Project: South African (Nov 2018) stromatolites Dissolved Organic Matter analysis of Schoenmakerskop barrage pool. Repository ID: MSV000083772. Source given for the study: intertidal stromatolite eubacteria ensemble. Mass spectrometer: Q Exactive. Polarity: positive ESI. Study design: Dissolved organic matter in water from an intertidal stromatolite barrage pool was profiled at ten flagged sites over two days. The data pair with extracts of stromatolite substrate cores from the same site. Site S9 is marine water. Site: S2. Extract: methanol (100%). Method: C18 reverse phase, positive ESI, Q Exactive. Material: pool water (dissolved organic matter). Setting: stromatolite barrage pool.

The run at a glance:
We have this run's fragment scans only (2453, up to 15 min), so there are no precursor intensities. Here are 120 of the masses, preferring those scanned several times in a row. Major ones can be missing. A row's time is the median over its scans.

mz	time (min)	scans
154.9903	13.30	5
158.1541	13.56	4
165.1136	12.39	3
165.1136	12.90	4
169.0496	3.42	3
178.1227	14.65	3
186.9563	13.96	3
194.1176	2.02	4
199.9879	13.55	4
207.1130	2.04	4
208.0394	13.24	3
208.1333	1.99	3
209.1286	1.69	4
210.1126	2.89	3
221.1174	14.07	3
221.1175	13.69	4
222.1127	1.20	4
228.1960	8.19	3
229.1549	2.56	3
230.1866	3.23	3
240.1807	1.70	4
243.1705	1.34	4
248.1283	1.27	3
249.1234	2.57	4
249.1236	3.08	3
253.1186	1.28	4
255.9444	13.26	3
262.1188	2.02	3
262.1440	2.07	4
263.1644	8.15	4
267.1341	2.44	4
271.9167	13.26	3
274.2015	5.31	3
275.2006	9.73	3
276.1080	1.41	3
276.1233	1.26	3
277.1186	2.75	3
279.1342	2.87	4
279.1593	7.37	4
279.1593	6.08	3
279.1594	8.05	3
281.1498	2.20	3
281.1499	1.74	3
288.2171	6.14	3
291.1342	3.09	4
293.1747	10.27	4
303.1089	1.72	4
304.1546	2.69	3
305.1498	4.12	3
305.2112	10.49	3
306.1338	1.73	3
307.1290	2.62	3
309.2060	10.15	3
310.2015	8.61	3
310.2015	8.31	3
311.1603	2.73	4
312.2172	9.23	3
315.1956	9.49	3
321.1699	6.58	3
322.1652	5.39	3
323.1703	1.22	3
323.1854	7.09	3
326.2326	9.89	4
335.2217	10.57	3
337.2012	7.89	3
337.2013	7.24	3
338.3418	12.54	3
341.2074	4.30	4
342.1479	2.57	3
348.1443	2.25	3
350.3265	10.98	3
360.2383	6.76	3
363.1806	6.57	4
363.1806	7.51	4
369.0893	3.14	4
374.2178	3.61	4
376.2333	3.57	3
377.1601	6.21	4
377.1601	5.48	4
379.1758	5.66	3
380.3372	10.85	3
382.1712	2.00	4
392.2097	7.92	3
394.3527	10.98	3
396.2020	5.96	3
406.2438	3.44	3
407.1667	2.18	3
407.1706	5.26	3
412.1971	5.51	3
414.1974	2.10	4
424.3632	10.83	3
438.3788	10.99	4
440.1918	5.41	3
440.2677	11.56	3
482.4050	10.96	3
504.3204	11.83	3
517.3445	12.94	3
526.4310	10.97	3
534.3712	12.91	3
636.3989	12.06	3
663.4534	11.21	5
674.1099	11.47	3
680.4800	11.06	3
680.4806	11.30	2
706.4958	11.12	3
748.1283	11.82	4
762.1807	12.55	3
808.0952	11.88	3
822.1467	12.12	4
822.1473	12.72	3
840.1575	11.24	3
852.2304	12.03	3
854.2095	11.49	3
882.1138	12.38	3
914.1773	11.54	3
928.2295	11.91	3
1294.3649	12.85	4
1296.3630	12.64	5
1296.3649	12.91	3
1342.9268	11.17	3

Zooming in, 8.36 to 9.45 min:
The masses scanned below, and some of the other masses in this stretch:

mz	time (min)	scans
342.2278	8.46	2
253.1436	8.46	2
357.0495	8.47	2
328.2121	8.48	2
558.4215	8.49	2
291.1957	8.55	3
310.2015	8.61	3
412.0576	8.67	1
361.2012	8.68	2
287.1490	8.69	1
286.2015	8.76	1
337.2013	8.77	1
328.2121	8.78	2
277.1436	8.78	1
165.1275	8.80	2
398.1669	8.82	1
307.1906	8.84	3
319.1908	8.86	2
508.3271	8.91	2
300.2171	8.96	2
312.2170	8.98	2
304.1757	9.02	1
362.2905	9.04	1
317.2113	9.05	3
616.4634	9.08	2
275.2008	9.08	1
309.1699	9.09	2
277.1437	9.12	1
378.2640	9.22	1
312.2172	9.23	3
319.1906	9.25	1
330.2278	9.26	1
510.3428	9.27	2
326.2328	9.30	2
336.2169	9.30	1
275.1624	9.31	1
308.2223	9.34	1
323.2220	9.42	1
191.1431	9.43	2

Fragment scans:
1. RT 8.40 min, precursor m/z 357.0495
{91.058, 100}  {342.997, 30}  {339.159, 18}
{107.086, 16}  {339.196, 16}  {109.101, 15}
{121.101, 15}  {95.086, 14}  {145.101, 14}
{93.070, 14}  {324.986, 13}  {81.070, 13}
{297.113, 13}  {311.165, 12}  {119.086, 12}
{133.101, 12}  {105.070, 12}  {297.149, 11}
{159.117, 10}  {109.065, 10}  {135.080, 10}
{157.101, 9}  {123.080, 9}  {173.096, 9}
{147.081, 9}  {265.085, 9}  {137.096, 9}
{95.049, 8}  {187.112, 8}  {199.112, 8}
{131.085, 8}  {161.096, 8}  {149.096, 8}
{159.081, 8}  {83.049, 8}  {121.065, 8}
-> Small ions: 149.096 C10H13O+, 145.101 C11H13+, 137.096 C9H13O+, 135.080 C9H11O+, 133.101 C10H13+, 131.085 C10H11+, 123.080 C8H11O+, 121.065 C8H9O+, 119.086 C9H11+, 109.101 C8H13+, 109.065 C7H9O+, 107.086 C8H11+, 105.070 C8H9+, 95.086 C7H11+, 95.049 C6H7O+, 93.070 C7H9+, 83.049 C5H7O+, 81.070 C6H9+.

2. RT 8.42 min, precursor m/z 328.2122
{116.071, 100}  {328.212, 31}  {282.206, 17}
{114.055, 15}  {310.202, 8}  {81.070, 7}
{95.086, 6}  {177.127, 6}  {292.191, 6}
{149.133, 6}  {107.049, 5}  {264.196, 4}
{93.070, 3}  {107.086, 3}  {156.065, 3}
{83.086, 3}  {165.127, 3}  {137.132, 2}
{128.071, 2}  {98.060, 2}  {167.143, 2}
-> Ion formula C17H30NO5+; adduct and structure open. Estimated probability 1.00. Class: Carboxylic acids and derivatives.
Peaks: 81.070 C6H9+; 95.086 C7H11+; 107.049 C7H7O+; 114.055 C5H8NO2+; 116.071 C5H10NO2+; 149.133 C11H17+ (loss of C6H13NO5); 177.127 C12H17O+ (loss of C5H13NO4); 282.206 C16H28NO3+ (loss of CH2O2); 292.191 C17H26NO3+ (loss of 2 H2O); 310.202 C17H28NO4+ (loss of H2O); 328.212 precursor

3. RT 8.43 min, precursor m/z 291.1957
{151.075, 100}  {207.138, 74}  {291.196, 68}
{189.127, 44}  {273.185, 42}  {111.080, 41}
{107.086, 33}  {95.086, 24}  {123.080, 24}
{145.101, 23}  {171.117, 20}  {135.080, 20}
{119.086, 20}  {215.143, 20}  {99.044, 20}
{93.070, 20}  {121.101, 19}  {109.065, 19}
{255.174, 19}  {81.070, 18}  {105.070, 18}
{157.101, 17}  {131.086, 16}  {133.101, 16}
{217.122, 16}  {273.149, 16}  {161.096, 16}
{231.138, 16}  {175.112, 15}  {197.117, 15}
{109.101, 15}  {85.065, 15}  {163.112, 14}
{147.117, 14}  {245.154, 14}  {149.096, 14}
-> Ion formula C18H27O3+; adduct and structure open. Estimated probability 0.99.
Peaks: 81.070 C6H9+; 85.065 C5H9O+; 93.070 C7H9+ (loss of C11H18O3); 95.086 C7H11+ (loss of C11H16O3); 99.044 C5H7O2+ (loss of C13H20O); 105.070 C8H9+ (loss of C10H18O3); 107.086 C8H11+ (loss of C10H16O3); 109.065 C7H9O+ (loss of C11H18O2); 109.101 C8H13+ (loss of C10H14O3); 111.080 C7H11O+ (loss of C11H16O2); 119.086 C9H11+ (loss of C9H16O3); 123.080 C8H11O+ (loss of C10H16O2); 131.086 C10H11+ (loss of C8H16O3); 133.101 C10H13+ (loss of C8H14O3); 135.080 C9H11O+ (loss of C9H16O2); 145.101 C11H13+ (loss of C7H14O3); 147.117 C11H15+ (loss of C7H12O3); 149.096 C10H13O+ (loss of C8H14O2); 151.075 C9H11O2+ (loss of C9H16O); 157.101 C12H13+ (loss of C6H14O3); 161.096 C11H13O+ (loss of C7H14O2); 163.112 C11H15O+ (loss of C7H12O2); 171.117 C13H15+ (loss of C5H12O3); 175.112 C12H15O+ (loss of C6H12O2); 189.127 C13H17O+ (loss of C5H10O2); 197.117 C11H17O3+ (loss of C7H10); 207.138 C13H19O2+ (loss of C5H8O); 215.143 C15H19O+ (loss of C3H8O2); 217.122 C14H17O2+ (loss of C4H10O); 231.138 C15H19O2+ (loss of C3H8O); 245.154 C16H21O2+ (loss of C2H6O); 255.174 C18H23O+ (loss of 2 H2O); 273.185 C18H25O2+ (loss of H2O); 291.196 precursor

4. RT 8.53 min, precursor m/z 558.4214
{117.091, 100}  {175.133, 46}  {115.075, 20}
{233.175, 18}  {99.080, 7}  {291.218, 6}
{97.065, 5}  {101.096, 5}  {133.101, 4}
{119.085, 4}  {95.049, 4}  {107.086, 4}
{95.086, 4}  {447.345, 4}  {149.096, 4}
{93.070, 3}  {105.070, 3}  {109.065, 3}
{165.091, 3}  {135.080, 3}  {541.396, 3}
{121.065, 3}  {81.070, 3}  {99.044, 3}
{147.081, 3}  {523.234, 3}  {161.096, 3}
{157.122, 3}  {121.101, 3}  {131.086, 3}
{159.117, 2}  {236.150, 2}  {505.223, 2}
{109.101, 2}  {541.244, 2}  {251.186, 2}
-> Tentatively PPG (9), CC(O)COC(C)COC(C)COC(C)COC(C)COC(C)COC(C)COC(C)COC(C)CO (C27H56O10, [M+NH4]+). Estimated probability 0.65.
Chance of each structure for C27H56O10 [M+NH4]+: 65% PPG (9), CC(O)COC(C)COC(C)COC(C)COC(C)COC(C)COC(C)COC(C)COC(C)CO; 35% none of these
Peaks: 97.065 C6H9O+; 99.080 C6H11O+; 101.096 C6H13O+; 115.075 C6H11O2+; 117.091 C6H13O2+; 133.101 C10H13+; 175.133 C9H19O3+; 233.175 C12H25O4+; 291.218 C15H31O5+

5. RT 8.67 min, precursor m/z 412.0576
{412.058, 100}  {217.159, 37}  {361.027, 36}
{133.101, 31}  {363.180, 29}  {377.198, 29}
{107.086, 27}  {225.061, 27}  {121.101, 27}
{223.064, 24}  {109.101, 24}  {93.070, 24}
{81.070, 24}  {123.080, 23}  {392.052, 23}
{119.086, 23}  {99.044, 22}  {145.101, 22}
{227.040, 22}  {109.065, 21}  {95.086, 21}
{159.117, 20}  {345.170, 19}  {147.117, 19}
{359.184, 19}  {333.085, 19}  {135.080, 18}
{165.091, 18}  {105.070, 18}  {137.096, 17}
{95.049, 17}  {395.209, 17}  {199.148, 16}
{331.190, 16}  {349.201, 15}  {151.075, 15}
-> Ion formula C17H13F3N3O4S+; adduct and structure open. A better scan would help confirm this.

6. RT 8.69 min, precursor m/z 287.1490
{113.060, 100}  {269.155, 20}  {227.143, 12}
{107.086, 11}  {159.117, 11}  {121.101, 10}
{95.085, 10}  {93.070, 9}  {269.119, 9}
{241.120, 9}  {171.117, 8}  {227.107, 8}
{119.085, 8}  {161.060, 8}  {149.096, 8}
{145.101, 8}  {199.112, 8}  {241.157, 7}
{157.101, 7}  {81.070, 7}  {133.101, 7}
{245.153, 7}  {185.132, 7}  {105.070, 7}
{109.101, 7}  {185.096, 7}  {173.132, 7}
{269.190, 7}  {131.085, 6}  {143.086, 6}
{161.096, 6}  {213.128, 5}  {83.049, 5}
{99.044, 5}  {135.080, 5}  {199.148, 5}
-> C14H23O6+; most likely C14H22O6 as [M+H]+. No structure assigned. Estimated probability 0.75.
Chance of each structure for C14H22O6 [M+H]+: 27% C=C(C)C(=O)OCCOCCOCCOC(=O)C(=C)C; 73% none of these
Peaks: 81.070 C6H9+; 83.049 C5H7O+; 93.070 C7H9+ (loss of C7H14O6); 95.085 C7H11+ (loss of C7H12O6); 99.044 C5H7O2+ (loss of C9H16O4); 105.070 C8H9+ (loss of C6H14O6); 107.086 C8H11+ (loss of C6H12O6); 109.101 C8H13+ (loss of C6H10O6); 113.060 C6H9O2+ (loss of C8H14O4); 119.085 C9H11+ (loss of C5H12O6); 131.085 C10H11+; 133.101 C10H13+ (loss of C4H10O6); 135.080 C9H11O+ (loss of C5H12O5); 143.086 C11H11+; 145.101 C11H13+; 149.096 C10H13O+ (loss of C4H10O5); 157.101 C12H13+; 159.117 C12H15+; 161.096 C11H13O+; 171.117 C13H15+; 173.132 C13H17+; 185.096 C13H13O+

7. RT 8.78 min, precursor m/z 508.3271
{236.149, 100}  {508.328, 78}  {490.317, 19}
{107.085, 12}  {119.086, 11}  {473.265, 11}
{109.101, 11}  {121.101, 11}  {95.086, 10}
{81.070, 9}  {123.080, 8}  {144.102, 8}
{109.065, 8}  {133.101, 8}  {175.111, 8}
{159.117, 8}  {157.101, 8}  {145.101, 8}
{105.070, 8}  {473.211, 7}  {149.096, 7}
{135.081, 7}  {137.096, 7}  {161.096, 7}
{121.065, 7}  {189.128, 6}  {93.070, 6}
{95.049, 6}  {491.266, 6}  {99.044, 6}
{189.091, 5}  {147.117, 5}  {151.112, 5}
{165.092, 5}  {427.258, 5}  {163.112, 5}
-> Ion formula C28H46NO7+; adduct and structure open. Estimated probability 0.97.
Peaks: 81.070 C6H9+; 93.070 C7H9+; 95.049 C6H7O+; 95.086 C7H11+; 99.044 C5H7O2+; 105.070 C8H9+; 107.085 C8H11+; 109.065 C7H9O+; 109.101 C8H13+; 119.086 C9H11+; 121.065 C8H9O+; 123.080 C8H11O+; 133.101 C10H13+; 135.081 C9H11O+; 137.096 C9H13O+; 144.102 C7H14NO2+; 145.101 C11H13+; 147.117 C11H15+; 149.096 C10H13O+; 151.112 C10H15O+; 157.101 C12H13+; 159.117 C12H15+; 161.096 C11H13O+; 163.112 C11H15O+; 165.092 C10H13O2+; 175.111 C12H15O+; 189.091 C12H13O2+; 189.128 C13H17O+; 236.149 C10H22NO5+; 490.317 C28H44NO6+ (loss of H2O); 508.328 precursor

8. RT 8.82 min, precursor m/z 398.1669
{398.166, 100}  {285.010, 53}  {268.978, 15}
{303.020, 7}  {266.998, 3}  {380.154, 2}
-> Likely siloxane background ion. Estimated probability 0.95.

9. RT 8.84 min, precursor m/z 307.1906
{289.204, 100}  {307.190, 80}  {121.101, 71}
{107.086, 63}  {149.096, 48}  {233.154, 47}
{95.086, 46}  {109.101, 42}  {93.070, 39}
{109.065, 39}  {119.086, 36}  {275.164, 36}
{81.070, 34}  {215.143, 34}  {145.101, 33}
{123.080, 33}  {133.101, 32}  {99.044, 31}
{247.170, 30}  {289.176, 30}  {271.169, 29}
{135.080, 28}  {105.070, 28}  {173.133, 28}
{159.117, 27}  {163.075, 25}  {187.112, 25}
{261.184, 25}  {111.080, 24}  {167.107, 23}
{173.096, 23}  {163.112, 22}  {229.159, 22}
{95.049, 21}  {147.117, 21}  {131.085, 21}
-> Ion formula C18H27O4+; adduct and structure open. Estimated probability 0.99.
Peaks: 81.070 C6H9+; 93.070 C7H9+; 95.049 C6H7O+; 95.086 C7H11+; 99.044 C5H7O2+; 105.070 C8H9+; 107.086 C8H11+; 109.065 C7H9O+ (loss of C11H18O3); 109.101 C8H13+ (loss of C10H14O4); 111.080 C7H11O+ (loss of C11H16O3); 119.086 C9H11+ (loss of C9H16O4); 123.080 C8H11O+ (loss of C10H16O3); 131.085 C10H11+ (loss of C8H16O4); 133.101 C10H13+ (loss of C8H14O4); 135.080 C9H11O+ (loss of C9H16O3); 145.101 C11H13+ (loss of C7H14O4); 147.117 C11H15+ (loss of C7H12O4); 149.096 C10H13O+ (loss of C8H14O3); 159.117 C12H15+ (loss of C6H12O4); 163.075 C10H11O2+ (loss of C8H16O2); 163.112 C11H15O+ (loss of C7H12O3); 167.107 C10H15O2+ (loss of C8H12O2); 173.096 C12H13O+ (loss of C6H14O3); 173.133 C13H17+ (loss of C5H10O4); 187.112 C13H15O+ (loss of C5H12O3); 215.143 C15H19O+ (loss of C3H8O3); 229.159 C16H21O+ (loss of C2H6O3); 233.154 C15H21O2+ (loss of C3H6O2); 247.170 C16H23O2+ (loss of C2H4O2); 271.169 C18H23O2+ (loss of 2 H2O); 275.164 C17H23O3+ (loss of CH4O); 307.190 precursor

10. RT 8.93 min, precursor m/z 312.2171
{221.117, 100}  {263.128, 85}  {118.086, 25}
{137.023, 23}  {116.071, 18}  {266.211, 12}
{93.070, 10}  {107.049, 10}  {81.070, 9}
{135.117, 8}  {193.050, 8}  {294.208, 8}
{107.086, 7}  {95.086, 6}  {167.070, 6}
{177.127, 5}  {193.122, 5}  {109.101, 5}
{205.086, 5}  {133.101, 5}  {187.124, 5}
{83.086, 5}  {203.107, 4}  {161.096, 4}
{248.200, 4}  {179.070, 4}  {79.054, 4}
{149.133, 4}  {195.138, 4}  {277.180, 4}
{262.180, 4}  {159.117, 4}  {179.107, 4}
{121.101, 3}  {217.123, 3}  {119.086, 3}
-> C17H30NO4+; most likely C17H29NO4 as [M+H]+. No structure assigned. Much of the strong signal is not assigned to this ion.

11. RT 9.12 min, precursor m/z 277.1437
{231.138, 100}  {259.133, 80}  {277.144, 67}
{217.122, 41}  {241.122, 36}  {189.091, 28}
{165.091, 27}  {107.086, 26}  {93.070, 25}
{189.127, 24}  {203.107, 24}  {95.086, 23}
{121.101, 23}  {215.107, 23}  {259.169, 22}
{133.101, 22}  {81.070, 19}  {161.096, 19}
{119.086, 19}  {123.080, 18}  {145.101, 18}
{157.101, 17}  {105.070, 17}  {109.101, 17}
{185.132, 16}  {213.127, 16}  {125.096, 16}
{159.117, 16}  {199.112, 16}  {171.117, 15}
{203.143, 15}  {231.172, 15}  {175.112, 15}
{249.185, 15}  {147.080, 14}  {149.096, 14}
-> Ion formula C16H21O4+; adduct and structure open. A better scan would help confirm this. Estimated probability 0.97.
Peaks: 81.070 C6H9+ (loss of C10H12O4); 93.070 C7H9+ (loss of C9H12O4); 95.086 C7H11+ (loss of C9H10O4); 105.070 C8H9+ (loss of C8H12O4); 107.086 C8H11+ (loss of C8H10O4); 109.101 C8H13+ (loss of C8H8O4); 119.086 C9H11+ (loss of C7H10O4); 123.080 C8H11O+ (loss of C8H10O3); 125.096 C8H13O+ (loss of C8H8O3); 133.101 C10H13+ (loss of C6H8O4); 145.101 C11H13+ (loss of C5H8O4); 147.080 C10H11O+ (loss of C6H10O3); 149.096 C10H13O+ (loss of C6H8O3); 157.101 C12H13+ (loss of C4H8O4); 159.117 C12H15+ (loss of C4H6O4); 161.096 C11H13O+ (loss of C5H8O3); 165.091 C10H13O2+ (loss of C6H8O2); 171.117 C13H15+ (loss of C3H6O4); 175.112 C12H15O+ (loss of C4H6O3); 185.132 C14H17+ (loss of C2H4O4); 189.091 C12H13O2+ (loss of C4H8O2); 189.127 C13H17O+ (loss of C3H4O3); 199.112 C14H15O+ (loss of C2H6O3); 203.107 C13H15O2+ (loss of C3H6O2); 203.143 C14H19O+ (loss of C2H2O3); 213.127 C15H17O+ (loss of CH2O2 + H2O); 215.107 C14H15O2+ (loss of C2H6O2); 217.122 C14H17O2+ (loss of C2H4O2); 231.138 C15H19O2+ (loss of CH2O2); 241.122 C16H17O2+ (loss of 2 H2O); 259.133 C16H19O3+ (loss of H2O); 277.144 precursor

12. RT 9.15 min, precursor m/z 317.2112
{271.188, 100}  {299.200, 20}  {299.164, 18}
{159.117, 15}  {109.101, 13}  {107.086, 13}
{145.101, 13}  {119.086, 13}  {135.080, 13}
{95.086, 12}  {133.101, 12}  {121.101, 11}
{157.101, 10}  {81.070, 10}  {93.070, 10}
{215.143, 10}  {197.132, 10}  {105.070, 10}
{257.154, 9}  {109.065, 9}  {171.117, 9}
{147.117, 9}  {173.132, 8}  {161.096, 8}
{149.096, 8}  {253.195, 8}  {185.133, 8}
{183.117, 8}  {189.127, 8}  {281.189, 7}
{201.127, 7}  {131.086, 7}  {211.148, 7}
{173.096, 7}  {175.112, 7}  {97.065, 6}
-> Ion formula C20H29O3+; adduct and structure open. Estimated probability 1.00.
Peaks: 81.070 C6H9+; 93.070 C7H9+; 95.086 C7H11+; 97.065 C6H9O+; 105.070 C8H9+; 107.086 C8H11+; 109.065 C7H9O+; 109.101 C8H13+; 119.086 C9H11+ (loss of C11H18O3); 131.086 C10H11+ (loss of C10H18O3); 133.101 C10H13+ (loss of C10H16O3); 135.080 C9H11O+ (loss of C11H18O2); 145.101 C11H13+ (loss of C9H16O3); 147.117 C11H15+ (loss of C9H14O3); 149.096 C10H13O+ (loss of C10H16O2); 157.101 C12H13+ (loss of C8H16O3); 159.117 C12H15+ (loss of C8H14O3); 161.096 C11H13O+ (loss of C9H16O2); 171.117 C13H15+ (loss of C7H14O3); 173.096 C12H13O+ (loss of C8H16O2); 173.132 C13H17+ (loss of C7H12O3); 175.112 C12H15O+ (loss of C8H14O2); 183.117 C14H15+ (loss of C6H14O3); 185.133 C14H17+ (loss of C6H12O3); 189.127 C13H17O+ (loss of C7H12O2); 197.132 C15H17+ (loss of C5H12O3); 201.127 C14H17O+ (loss of C6H12O2); 211.148 C16H19+ (loss of C4H10O3); 215.143 C15H19O+ (loss of C5H10O2); 253.195 C19H25+ (loss of CH2O2 + H2O); 257.154 C17H21O2+ (loss of C3H8O); 281.189 C20H25O+ (loss of 2 H2O); 299.200 C20H27O2+ (loss of H2O)

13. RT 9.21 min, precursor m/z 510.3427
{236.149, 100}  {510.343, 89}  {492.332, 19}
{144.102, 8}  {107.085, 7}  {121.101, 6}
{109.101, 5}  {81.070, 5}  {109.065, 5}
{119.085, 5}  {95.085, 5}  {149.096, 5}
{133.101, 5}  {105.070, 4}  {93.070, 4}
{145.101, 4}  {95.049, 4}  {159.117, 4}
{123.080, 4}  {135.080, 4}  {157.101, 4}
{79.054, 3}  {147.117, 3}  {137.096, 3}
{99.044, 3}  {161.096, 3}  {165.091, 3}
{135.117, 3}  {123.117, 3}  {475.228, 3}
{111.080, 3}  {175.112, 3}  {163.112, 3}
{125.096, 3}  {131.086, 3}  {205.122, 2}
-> C28H48NO7+; most likely C28H47NO7 as [M+H]+. No structure assigned. Estimated probability 0.85.
Peaks: 81.070 C6H9+; 93.070 C7H9+; 95.085 C7H11+; 105.070 C8H9+; 107.085 C8H11+; 109.065 C7H9O+; 109.101 C8H13+; 119.085 C9H11+; 133.101 C10H13+; 144.102 C7H14NO2+; 149.096 C10H13O+; 236.149 C10H22NO5+; 492.332 C28H46NO6+ (loss of H2O); 510.343 precursor

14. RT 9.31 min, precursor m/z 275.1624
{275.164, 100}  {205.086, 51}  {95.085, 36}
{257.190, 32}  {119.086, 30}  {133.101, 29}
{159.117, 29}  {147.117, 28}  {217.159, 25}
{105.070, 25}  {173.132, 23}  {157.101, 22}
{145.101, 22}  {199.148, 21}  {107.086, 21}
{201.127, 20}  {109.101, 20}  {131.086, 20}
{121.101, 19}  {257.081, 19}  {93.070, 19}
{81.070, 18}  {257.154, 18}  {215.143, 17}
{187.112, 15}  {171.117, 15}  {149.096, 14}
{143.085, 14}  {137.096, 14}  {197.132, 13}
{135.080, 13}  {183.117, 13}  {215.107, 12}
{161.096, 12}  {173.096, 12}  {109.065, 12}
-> Small ions: 173.132 C13H17+, 159.117 C12H15+, 157.101 C12H13+, 149.096 C10H13O+, 147.117 C11H15+, 145.101 C11H13+, 143.085 C11H11+, 137.096 C9H13O+, 135.080 C9H11O+, 133.101 C10H13+, 131.086 C10H11+, 119.086 C9H11+, 109.101 C8H13+, 109.065 C7H9O+, 107.086 C8H11+, 105.070 C8H9+, 95.085 C7H11+, 93.070 C7H9+, 81.070 C6H9+.

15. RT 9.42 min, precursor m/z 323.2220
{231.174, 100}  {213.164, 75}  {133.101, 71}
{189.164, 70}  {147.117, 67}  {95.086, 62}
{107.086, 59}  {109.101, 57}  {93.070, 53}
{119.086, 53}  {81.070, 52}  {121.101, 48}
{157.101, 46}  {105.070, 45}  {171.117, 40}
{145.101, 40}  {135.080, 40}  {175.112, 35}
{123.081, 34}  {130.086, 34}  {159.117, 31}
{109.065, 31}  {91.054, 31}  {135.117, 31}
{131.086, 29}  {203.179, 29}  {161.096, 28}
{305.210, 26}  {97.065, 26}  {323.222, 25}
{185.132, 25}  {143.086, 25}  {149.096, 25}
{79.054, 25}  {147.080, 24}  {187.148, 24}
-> A weak lead: MG 16:4, C19H30O4, [M+H]+. Estimated probability 0.67.
Peaks: 79.054 C6H7+; 81.070 C6H9+; 91.054 C7H7+; 93.070 C7H9+; 95.086 C7H11+; 97.065 C6H9O+; 105.070 C8H9+; 107.086 C8H11+; 109.065 C7H9O+; 109.101 C8H13+; 119.086 C9H11+; 123.081 C8H11O+; 131.086 C10H11+ (loss of C9H20O4); 133.101 C10H13+ (loss of C9H18O4); 135.080 C9H11O+ (loss of C10H20O3); 135.117 C10H15+ (loss of C9H16O4); 143.086 C11H11+; 145.101 C11H13+ (loss of C8H18O4); 147.080 C10H11O+ (loss of C9H20O3); 147.117 C11H15+ (loss of C8H16O4); 149.096 C10H13O+ (loss of C9H18O3); 157.101 C12H13+; 159.117 C12H15+ (loss of C7H16O4); 161.096 C11H13O+ (loss of C8H18O3); 171.117 C13H15+; 175.112 C12H15O+ (loss of C7H16O3); 187.148 C14H19+ (loss of C5H12O4); 189.164 C14H21+ (loss of C5H10O4); 203.179 C15H23+ (loss of C4H8O4); 213.164 C16H21+; 231.174 C16H23O+ (loss of C3H8O3); 305.210 C19H29O3+ (loss of H2O); 323.222 precursor

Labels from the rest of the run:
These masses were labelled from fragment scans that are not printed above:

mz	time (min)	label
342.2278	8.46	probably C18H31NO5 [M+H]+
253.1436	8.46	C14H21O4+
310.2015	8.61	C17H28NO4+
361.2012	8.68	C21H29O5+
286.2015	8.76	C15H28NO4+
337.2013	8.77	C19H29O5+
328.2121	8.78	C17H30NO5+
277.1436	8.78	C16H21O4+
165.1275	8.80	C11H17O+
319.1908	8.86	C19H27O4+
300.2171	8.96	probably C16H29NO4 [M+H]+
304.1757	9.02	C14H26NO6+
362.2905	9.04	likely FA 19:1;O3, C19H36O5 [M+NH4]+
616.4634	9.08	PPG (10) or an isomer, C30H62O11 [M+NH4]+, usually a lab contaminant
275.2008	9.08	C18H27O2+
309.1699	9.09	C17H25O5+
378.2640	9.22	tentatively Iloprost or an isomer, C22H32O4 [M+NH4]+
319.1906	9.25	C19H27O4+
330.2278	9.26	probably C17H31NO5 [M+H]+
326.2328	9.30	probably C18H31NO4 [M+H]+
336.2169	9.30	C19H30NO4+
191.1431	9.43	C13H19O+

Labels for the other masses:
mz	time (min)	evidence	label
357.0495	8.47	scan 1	unknown
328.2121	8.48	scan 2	C17H30NO5+
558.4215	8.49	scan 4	tentatively PPG (9), C27H56O10 [M+NH4]+, usually a lab contaminant
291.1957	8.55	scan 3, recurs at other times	C18H27O3+ (perhaps background, or a peak's tail)
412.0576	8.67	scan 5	probably C17H13F3N3O4S+
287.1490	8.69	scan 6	probably C14H22O6 [M+H]+
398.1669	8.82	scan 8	probably a siloxane background ion
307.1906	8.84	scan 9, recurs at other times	C18H27O4+ (perhaps background, or a peak's tail)
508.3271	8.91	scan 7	C28H46NO7+
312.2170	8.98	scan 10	probably C17H29NO4 [M+H]+ (the spectrum may be mixed)
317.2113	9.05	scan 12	C20H29O3+
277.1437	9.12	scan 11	probably C16H21O4+
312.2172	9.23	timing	probably [M+H-H2O]+ of the molecule that gives 330.2278 (C17H31NO5)
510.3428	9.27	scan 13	probably C28H47NO7 [M+H]+
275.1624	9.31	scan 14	unknown
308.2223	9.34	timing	probably [M+H-H2O]+ of the molecule that gives 326.2328 (C18H31NO4)
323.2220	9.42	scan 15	tentatively MG 16:4, C19H30O4 [M+H]+

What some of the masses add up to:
- At 9.26 min, 2 masses probably come from one molecule, C17H31NO5: 330.2278 [M+H]+ and 312.2172 [M+H-H2O]+.
- At 9.30 min, 2 masses probably come from one molecule, C18H31NO4: 326.2328 [M+H]+ and 308.2223 [M+H-H2O]+.